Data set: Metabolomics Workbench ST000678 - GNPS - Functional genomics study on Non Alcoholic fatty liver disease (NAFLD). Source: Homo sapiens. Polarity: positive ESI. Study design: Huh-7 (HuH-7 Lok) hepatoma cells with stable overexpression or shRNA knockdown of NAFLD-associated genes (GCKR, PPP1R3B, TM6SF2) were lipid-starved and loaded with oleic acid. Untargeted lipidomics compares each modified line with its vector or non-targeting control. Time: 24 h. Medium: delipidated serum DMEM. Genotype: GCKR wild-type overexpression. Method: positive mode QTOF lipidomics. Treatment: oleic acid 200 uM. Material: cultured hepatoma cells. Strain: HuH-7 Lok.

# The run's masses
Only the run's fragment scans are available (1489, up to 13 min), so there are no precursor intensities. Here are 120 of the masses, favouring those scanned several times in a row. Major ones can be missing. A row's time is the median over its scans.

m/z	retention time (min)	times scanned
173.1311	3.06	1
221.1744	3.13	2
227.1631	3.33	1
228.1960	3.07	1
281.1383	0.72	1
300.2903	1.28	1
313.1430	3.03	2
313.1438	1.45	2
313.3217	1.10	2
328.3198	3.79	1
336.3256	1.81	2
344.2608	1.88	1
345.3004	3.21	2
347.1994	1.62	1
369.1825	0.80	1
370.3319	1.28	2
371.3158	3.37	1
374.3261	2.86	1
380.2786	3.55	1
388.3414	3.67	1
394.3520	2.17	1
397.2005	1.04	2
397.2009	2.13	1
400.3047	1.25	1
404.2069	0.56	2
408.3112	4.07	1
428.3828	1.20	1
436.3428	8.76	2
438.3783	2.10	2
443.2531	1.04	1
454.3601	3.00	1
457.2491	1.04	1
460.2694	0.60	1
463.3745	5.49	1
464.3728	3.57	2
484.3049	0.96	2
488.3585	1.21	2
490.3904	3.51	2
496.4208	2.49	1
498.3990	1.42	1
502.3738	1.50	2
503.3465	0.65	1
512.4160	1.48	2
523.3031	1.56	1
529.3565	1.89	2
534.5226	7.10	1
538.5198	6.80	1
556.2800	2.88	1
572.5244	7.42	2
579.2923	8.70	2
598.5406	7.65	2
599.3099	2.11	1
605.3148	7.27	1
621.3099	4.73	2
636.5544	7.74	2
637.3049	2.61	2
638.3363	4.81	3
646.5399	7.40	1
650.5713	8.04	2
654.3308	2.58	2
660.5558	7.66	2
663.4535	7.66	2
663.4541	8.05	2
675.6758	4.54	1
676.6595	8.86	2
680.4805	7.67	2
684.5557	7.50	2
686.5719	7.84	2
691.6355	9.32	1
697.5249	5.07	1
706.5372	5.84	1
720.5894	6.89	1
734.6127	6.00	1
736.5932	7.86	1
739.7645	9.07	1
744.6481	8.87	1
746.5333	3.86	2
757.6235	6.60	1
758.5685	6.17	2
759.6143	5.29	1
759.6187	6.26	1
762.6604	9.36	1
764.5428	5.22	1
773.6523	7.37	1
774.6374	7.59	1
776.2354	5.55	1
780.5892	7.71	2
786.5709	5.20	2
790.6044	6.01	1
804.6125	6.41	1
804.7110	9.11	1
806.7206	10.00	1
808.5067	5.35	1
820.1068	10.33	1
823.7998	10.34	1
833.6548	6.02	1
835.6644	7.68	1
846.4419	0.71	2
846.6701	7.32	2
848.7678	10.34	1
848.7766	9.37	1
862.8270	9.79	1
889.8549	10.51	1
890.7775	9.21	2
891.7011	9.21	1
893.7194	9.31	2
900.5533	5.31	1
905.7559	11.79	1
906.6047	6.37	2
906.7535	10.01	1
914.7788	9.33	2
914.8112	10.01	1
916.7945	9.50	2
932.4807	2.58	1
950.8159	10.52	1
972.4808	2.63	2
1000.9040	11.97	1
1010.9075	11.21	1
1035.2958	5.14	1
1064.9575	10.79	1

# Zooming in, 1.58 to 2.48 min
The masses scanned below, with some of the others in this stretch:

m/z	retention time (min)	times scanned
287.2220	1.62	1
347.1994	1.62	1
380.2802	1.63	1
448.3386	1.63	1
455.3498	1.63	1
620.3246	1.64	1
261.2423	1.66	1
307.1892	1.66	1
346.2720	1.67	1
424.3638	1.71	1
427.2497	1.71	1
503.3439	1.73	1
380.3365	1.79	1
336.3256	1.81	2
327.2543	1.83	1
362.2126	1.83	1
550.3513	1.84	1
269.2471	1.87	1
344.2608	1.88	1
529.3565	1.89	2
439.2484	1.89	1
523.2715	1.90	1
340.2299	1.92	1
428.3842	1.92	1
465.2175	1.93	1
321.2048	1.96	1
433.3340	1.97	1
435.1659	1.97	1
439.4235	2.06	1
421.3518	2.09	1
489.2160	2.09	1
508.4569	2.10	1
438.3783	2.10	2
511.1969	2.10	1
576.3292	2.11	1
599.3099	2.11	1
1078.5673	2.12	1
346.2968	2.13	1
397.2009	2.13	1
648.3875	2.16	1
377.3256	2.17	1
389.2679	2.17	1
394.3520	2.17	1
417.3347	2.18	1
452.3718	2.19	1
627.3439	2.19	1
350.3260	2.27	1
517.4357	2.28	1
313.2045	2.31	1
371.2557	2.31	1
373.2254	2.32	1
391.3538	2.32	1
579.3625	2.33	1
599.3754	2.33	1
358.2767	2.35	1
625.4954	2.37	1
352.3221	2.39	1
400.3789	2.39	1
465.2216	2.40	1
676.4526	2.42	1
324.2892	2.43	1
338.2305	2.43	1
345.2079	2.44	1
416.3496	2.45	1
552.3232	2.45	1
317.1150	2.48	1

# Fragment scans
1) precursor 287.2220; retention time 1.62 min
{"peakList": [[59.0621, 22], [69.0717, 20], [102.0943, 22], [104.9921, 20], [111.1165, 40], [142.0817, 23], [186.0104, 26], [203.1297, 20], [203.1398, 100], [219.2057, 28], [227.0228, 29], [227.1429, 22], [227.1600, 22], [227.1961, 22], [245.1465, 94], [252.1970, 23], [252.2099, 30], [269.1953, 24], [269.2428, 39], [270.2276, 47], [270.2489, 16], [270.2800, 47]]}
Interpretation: Tentative composition C16H31O4+.

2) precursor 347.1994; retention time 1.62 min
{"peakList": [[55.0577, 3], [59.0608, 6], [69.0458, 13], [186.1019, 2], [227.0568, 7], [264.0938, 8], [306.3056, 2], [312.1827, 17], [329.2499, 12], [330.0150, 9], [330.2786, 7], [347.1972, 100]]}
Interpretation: Fragments with one fitting formula: 69.0458 C3H5N2+, 59.0608 C2H7N2+.

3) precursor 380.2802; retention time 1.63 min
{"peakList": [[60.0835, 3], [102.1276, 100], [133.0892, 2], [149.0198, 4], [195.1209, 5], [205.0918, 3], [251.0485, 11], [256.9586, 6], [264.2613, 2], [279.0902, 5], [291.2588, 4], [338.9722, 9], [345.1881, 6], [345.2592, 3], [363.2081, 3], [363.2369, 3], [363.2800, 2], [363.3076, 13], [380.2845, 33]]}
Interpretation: Fragments with one fitting formula: 102.1276 C6H16N+. Formula candidates: C22H38NO4+, score 0.10.

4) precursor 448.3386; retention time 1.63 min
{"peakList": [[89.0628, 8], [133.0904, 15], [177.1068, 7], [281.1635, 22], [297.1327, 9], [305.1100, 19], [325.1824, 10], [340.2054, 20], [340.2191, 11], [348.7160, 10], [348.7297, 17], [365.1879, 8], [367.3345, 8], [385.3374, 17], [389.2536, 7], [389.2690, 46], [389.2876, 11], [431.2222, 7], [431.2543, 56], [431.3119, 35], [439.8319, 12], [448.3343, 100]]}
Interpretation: Neutral losses: NH3 to 431.3119.

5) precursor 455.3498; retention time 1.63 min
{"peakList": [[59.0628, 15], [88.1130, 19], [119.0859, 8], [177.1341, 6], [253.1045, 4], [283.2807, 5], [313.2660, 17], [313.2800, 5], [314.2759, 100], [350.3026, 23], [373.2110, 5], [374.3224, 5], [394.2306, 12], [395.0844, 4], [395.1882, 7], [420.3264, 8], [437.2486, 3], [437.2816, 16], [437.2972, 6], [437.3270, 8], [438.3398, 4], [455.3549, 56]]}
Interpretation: Fragments with one fitting formula: 119.0859 C9H11+, 88.1130 C5H14N+.

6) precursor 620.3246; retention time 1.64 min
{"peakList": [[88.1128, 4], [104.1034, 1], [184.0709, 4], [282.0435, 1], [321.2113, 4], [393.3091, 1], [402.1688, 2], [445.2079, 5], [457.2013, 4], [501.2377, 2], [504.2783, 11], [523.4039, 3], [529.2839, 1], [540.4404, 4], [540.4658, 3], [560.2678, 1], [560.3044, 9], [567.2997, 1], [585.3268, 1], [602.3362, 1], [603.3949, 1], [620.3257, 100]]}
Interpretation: Neutral losses: C2H4O2 to 560.3044. Fragments with one fitting formula: 88.1128 C5H14N+.

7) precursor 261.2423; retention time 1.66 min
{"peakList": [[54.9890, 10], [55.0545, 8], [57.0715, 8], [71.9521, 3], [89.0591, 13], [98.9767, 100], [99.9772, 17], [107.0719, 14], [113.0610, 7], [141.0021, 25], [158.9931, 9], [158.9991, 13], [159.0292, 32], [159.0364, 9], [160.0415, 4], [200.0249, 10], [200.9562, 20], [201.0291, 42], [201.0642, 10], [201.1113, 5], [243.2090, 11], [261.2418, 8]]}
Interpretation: Tentative composition C15H33O3+. The call may need more than this one scan.

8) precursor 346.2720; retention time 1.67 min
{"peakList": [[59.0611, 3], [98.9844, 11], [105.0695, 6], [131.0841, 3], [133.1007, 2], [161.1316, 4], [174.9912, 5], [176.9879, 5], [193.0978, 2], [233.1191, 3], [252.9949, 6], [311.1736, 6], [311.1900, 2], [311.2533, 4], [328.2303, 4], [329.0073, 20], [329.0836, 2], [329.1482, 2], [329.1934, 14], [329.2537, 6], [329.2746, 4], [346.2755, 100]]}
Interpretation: Tentative composition C22H36NO2+. A better scan would help confirm this.

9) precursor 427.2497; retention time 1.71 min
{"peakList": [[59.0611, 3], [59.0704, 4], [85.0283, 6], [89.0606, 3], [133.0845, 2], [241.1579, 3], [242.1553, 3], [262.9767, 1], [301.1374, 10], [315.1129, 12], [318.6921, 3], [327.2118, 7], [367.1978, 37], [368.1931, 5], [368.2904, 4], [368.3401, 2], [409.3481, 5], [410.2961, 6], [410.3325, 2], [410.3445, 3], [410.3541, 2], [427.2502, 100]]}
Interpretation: Fragments with one fitting formula: 89.0606 C4H9O2+, 85.0283 C4H5O2+, 59.0611 C2H7N2+.

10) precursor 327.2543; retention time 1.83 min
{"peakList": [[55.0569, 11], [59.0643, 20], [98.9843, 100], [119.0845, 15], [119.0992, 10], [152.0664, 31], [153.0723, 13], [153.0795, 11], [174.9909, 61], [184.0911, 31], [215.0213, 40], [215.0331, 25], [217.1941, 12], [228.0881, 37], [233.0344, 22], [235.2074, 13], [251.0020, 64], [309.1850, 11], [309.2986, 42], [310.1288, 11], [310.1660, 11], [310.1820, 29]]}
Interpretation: Not annotated.

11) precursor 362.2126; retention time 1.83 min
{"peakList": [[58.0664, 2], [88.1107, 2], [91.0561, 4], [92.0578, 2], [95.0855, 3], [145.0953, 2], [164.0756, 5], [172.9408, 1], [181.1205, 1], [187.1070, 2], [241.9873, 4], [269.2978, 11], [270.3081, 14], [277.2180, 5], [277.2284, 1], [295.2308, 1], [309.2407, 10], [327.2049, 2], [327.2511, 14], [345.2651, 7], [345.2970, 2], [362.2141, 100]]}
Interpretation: Composition C19H33NNaO2S+; not identified further. This ion alone may not settle the call.

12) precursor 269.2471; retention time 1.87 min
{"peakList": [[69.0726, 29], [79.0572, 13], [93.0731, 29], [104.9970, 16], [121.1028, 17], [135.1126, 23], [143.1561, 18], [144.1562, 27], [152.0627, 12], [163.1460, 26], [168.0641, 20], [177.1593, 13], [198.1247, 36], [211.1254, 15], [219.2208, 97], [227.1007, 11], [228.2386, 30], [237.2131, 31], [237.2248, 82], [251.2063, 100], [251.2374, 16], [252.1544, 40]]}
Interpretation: Neutral losses: H2O to 251.2374.

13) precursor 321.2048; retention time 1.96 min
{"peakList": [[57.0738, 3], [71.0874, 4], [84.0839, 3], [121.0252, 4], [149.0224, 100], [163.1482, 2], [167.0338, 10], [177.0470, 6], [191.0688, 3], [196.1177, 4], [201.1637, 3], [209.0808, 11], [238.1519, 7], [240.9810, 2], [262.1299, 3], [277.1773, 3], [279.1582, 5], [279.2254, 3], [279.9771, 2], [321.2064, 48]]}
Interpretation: Formula candidates: C19H29O4+, score 0.40.

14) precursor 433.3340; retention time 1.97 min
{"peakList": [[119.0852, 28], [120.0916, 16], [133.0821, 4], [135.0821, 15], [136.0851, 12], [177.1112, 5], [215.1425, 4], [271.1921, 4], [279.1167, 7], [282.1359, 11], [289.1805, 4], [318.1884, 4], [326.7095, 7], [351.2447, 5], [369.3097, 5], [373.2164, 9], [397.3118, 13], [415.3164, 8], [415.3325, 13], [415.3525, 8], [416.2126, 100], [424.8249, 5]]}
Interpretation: Tentative composition C27H45O4+. The call may need more than this one scan.

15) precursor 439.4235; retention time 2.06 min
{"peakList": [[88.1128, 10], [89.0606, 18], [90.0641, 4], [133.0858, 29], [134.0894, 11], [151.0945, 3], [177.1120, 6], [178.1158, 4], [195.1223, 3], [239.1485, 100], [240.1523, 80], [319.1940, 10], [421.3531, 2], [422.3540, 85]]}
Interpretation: Fragments with one fitting formula: 89.0606 C4H9O2+, 88.1128 C5H14N+.

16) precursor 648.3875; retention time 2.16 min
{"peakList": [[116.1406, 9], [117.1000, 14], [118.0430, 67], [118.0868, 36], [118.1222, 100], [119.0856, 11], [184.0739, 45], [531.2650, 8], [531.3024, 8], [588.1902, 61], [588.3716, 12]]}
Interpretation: Fragments with one fitting formula: 119.0856 C9H11+, 118.1222 C6H16NO+, 118.0868 C5H12NO2+.

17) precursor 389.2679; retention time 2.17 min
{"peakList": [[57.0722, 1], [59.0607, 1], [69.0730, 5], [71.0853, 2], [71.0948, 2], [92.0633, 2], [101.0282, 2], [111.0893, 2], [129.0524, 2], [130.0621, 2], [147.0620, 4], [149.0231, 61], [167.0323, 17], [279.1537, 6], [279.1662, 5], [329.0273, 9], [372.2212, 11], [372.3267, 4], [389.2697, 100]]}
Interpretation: Ion C24H37O4+, likely [M+H]+ of C24H36O4; structure open. Estimated probability 0.87. Class: Benzene and substituted derivatives. A better scan would help confirm this.
Possible structures for C24H36O4 [M+H]+ (probability): 9% 4-O-(2-cyclohexylethyl) 1-O-octyl benzene-1,4-dicarboxylate, CCCCCCCCOC(=O)c1ccc(C(=O)OCCC2CCCCC2)cc1; 8% 2-hexadec-15-enoxycarbonylbenzoic acid, C=CCCCCCCCCCCCCCCOC(=O)c1ccccc1C(=O)O; 7% 2-O-(2-ethylcyclohexyl) 1-O-octyl benzene-1,2-dicarboxylate, CCCCCCCCOC(=O)c1ccccc1C(=O)OC1CCCCC1CC; 3% 2-O-(2-cyclohexylethyl) 1-O-octyl benzene-1,2-dicarboxylate, CCCCCCCCOC(=O)c1ccccc1C(=O)OCCC1CCCCC1; 73% something else
Fragment ions: 389.2697 precursor; 149.0231 C8H5O3+

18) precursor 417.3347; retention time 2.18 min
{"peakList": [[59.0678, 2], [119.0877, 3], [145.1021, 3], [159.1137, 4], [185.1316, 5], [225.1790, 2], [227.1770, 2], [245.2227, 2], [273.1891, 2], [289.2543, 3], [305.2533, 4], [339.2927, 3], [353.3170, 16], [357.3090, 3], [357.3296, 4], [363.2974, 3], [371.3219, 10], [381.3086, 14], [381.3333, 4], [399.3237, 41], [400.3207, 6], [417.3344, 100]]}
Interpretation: Ion C27H45O3+, likely [M+H]+ of C27H44O3; structure open.

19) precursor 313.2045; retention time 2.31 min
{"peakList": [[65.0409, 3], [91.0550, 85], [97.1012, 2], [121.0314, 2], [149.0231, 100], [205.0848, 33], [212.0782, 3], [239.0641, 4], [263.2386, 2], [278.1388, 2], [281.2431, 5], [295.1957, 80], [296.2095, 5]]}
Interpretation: Neutral losses: H2O to 295.1957. Fragments with one fitting formula: 91.0550 C7H7+.

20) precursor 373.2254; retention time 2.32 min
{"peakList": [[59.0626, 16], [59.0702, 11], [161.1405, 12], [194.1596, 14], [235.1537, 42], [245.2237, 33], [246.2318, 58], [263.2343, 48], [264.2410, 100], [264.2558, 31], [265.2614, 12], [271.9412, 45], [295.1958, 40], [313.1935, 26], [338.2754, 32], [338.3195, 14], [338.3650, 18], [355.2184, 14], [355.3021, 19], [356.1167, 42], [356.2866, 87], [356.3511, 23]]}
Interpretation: Fragments with one fitting formula: 161.1405 C6H17N4O+.

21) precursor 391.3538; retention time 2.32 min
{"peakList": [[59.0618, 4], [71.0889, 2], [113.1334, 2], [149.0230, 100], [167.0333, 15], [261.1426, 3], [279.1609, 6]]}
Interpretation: Tentative composition C21H47N2O4+. This ion alone may not settle the call.

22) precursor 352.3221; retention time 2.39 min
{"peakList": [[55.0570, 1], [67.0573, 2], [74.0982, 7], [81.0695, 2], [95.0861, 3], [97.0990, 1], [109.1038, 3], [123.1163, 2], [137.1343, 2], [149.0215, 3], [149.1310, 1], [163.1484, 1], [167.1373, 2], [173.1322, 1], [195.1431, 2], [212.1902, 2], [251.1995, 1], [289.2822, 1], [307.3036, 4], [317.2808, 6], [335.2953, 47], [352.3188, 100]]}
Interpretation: Composition C22H42NO2+; not identified further. A better scan would help confirm this. Estimated probability 0.97.
Fragment ions: 352.3188 precursor; 335.2953 C22H39O2+ (loss of NH3); 123.1163 C9H15+; 95.0861 C7H11+; 81.0695 C6H9+

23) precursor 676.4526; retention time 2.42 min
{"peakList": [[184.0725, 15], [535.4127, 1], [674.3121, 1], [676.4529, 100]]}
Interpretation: Probably PS O-29:2, C35H66NO9P, as [M+H]+. Estimated probability 0.81.
Fragment ions: 676.4529 precursor; 184.0725 C5H15NO4P+

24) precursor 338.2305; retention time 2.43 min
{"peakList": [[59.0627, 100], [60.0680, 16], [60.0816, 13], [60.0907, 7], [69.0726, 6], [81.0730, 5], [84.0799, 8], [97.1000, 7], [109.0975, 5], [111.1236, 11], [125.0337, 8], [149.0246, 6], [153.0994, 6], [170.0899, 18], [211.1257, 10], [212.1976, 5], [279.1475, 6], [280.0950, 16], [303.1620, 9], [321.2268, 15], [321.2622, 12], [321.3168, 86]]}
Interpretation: Fragments with one fitting formula: 97.1000 C7H13+, 84.0799 C5H10N+, 60.0816 C3H10N+.

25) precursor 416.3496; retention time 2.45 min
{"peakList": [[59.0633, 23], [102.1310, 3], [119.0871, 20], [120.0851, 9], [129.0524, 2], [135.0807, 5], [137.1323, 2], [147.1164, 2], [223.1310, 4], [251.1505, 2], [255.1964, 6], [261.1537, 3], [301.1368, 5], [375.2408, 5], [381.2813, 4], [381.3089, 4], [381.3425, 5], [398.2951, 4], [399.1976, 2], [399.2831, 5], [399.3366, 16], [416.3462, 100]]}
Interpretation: Fragments with one fitting formula: 147.1164 C11H15+, 137.1323 C10H17+.

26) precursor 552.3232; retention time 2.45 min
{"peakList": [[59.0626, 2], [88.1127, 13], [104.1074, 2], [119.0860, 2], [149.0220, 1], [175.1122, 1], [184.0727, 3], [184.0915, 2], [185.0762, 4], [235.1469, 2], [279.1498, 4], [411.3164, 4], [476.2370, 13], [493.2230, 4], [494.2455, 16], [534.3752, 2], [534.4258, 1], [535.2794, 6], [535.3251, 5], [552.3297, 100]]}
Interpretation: Fragments with one fitting formula: 119.0860 C9H11+, 104.1074 C5H14NO+, 88.1127 C5H14N+.

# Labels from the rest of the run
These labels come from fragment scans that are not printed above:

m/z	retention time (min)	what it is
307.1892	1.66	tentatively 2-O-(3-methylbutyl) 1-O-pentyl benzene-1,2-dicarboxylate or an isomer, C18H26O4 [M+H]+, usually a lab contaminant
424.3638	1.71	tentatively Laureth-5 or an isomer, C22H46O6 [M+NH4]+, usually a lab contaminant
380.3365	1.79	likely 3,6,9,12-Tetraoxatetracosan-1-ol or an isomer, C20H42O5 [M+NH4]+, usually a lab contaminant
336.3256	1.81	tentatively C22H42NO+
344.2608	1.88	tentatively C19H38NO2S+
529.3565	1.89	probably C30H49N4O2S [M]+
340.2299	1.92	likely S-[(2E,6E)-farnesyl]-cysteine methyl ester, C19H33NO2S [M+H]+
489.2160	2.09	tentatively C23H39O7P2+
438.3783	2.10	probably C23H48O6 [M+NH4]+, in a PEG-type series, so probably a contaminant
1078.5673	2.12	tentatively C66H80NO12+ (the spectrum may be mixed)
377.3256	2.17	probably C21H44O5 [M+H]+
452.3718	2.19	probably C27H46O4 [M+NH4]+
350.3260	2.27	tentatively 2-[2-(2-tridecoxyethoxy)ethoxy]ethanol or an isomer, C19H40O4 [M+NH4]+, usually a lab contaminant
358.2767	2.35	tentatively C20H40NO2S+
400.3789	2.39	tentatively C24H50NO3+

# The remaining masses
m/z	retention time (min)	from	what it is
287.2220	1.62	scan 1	tentatively C16H31O4+
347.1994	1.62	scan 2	no label
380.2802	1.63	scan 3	no label
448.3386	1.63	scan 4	no label
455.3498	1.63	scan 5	no label
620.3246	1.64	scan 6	no label
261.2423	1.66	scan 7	tentatively C15H33O3+
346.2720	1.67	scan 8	tentatively C22H36NO2+
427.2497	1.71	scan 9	no label
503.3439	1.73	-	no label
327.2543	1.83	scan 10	no label
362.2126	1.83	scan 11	probably C19H33NNaO2S+
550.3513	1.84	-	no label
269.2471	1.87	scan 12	no label
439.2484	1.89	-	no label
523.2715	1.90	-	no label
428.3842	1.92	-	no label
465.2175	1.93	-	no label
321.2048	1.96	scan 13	no label
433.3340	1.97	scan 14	tentatively C27H45O4+
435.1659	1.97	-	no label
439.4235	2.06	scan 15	no label
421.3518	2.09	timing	probably [M+H]+ of the molecule that gives 438.3783 (C23H48O6), in a PEG-type series, so probably a contaminant
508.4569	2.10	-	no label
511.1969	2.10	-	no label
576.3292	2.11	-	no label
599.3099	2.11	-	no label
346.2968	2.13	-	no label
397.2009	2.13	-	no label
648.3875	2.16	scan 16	no label
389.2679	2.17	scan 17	probably C24H36O4 [M+H]+
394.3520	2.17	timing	probably [M+NH4]+ of the molecule that gives 377.3256 (C21H44O5)
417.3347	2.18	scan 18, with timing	probably [M+H-H2O]+ of the molecule that gives 452.3718 (C27H46O4)
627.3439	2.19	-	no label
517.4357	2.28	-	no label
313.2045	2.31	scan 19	no label
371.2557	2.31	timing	probably [M+K]+ of the molecule that gives 350.3260 (tentatively 2-[2-(2-tridecoxyethoxy)ethoxy]ethanol or an isomer), usually a lab contaminant
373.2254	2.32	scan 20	no label
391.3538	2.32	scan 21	tentatively C21H47N2O4+
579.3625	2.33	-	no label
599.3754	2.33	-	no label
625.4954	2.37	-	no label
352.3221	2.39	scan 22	probably C22H42NO2+
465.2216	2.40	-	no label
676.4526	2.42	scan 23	likely PS O-29:2, C35H66NO9P [M+H]+
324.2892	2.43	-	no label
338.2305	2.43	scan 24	no label
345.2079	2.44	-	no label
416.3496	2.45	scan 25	no label
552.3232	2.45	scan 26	no label
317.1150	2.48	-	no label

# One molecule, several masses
- At 2.10 min, 2 masses probably come from one molecule, C23H48O6, in a PEG-type series, so probably a contaminant: 438.3783 [M+NH4]+ and 421.3518 [M+H]+.
- At 2.17 min, 2 masses probably come from one molecule, C21H44O5: 377.3256 [M+H]+ and 394.3520 [M+NH4]+.
- At 2.19 min, 2 masses probably come from one molecule, C27H46O4: 452.3718 [M+NH4]+ and 417.3347 [M+H-H2O]+.
- At 2.27 min, 2 masses probably come from one molecule, tentatively 2-[2-(2-tridecoxyethoxy)ethoxy]ethanol or an isomer (C19H40O4), usually a lab contaminant: 350.3260 [M+NH4]+ and 371.2557 [M+K]+.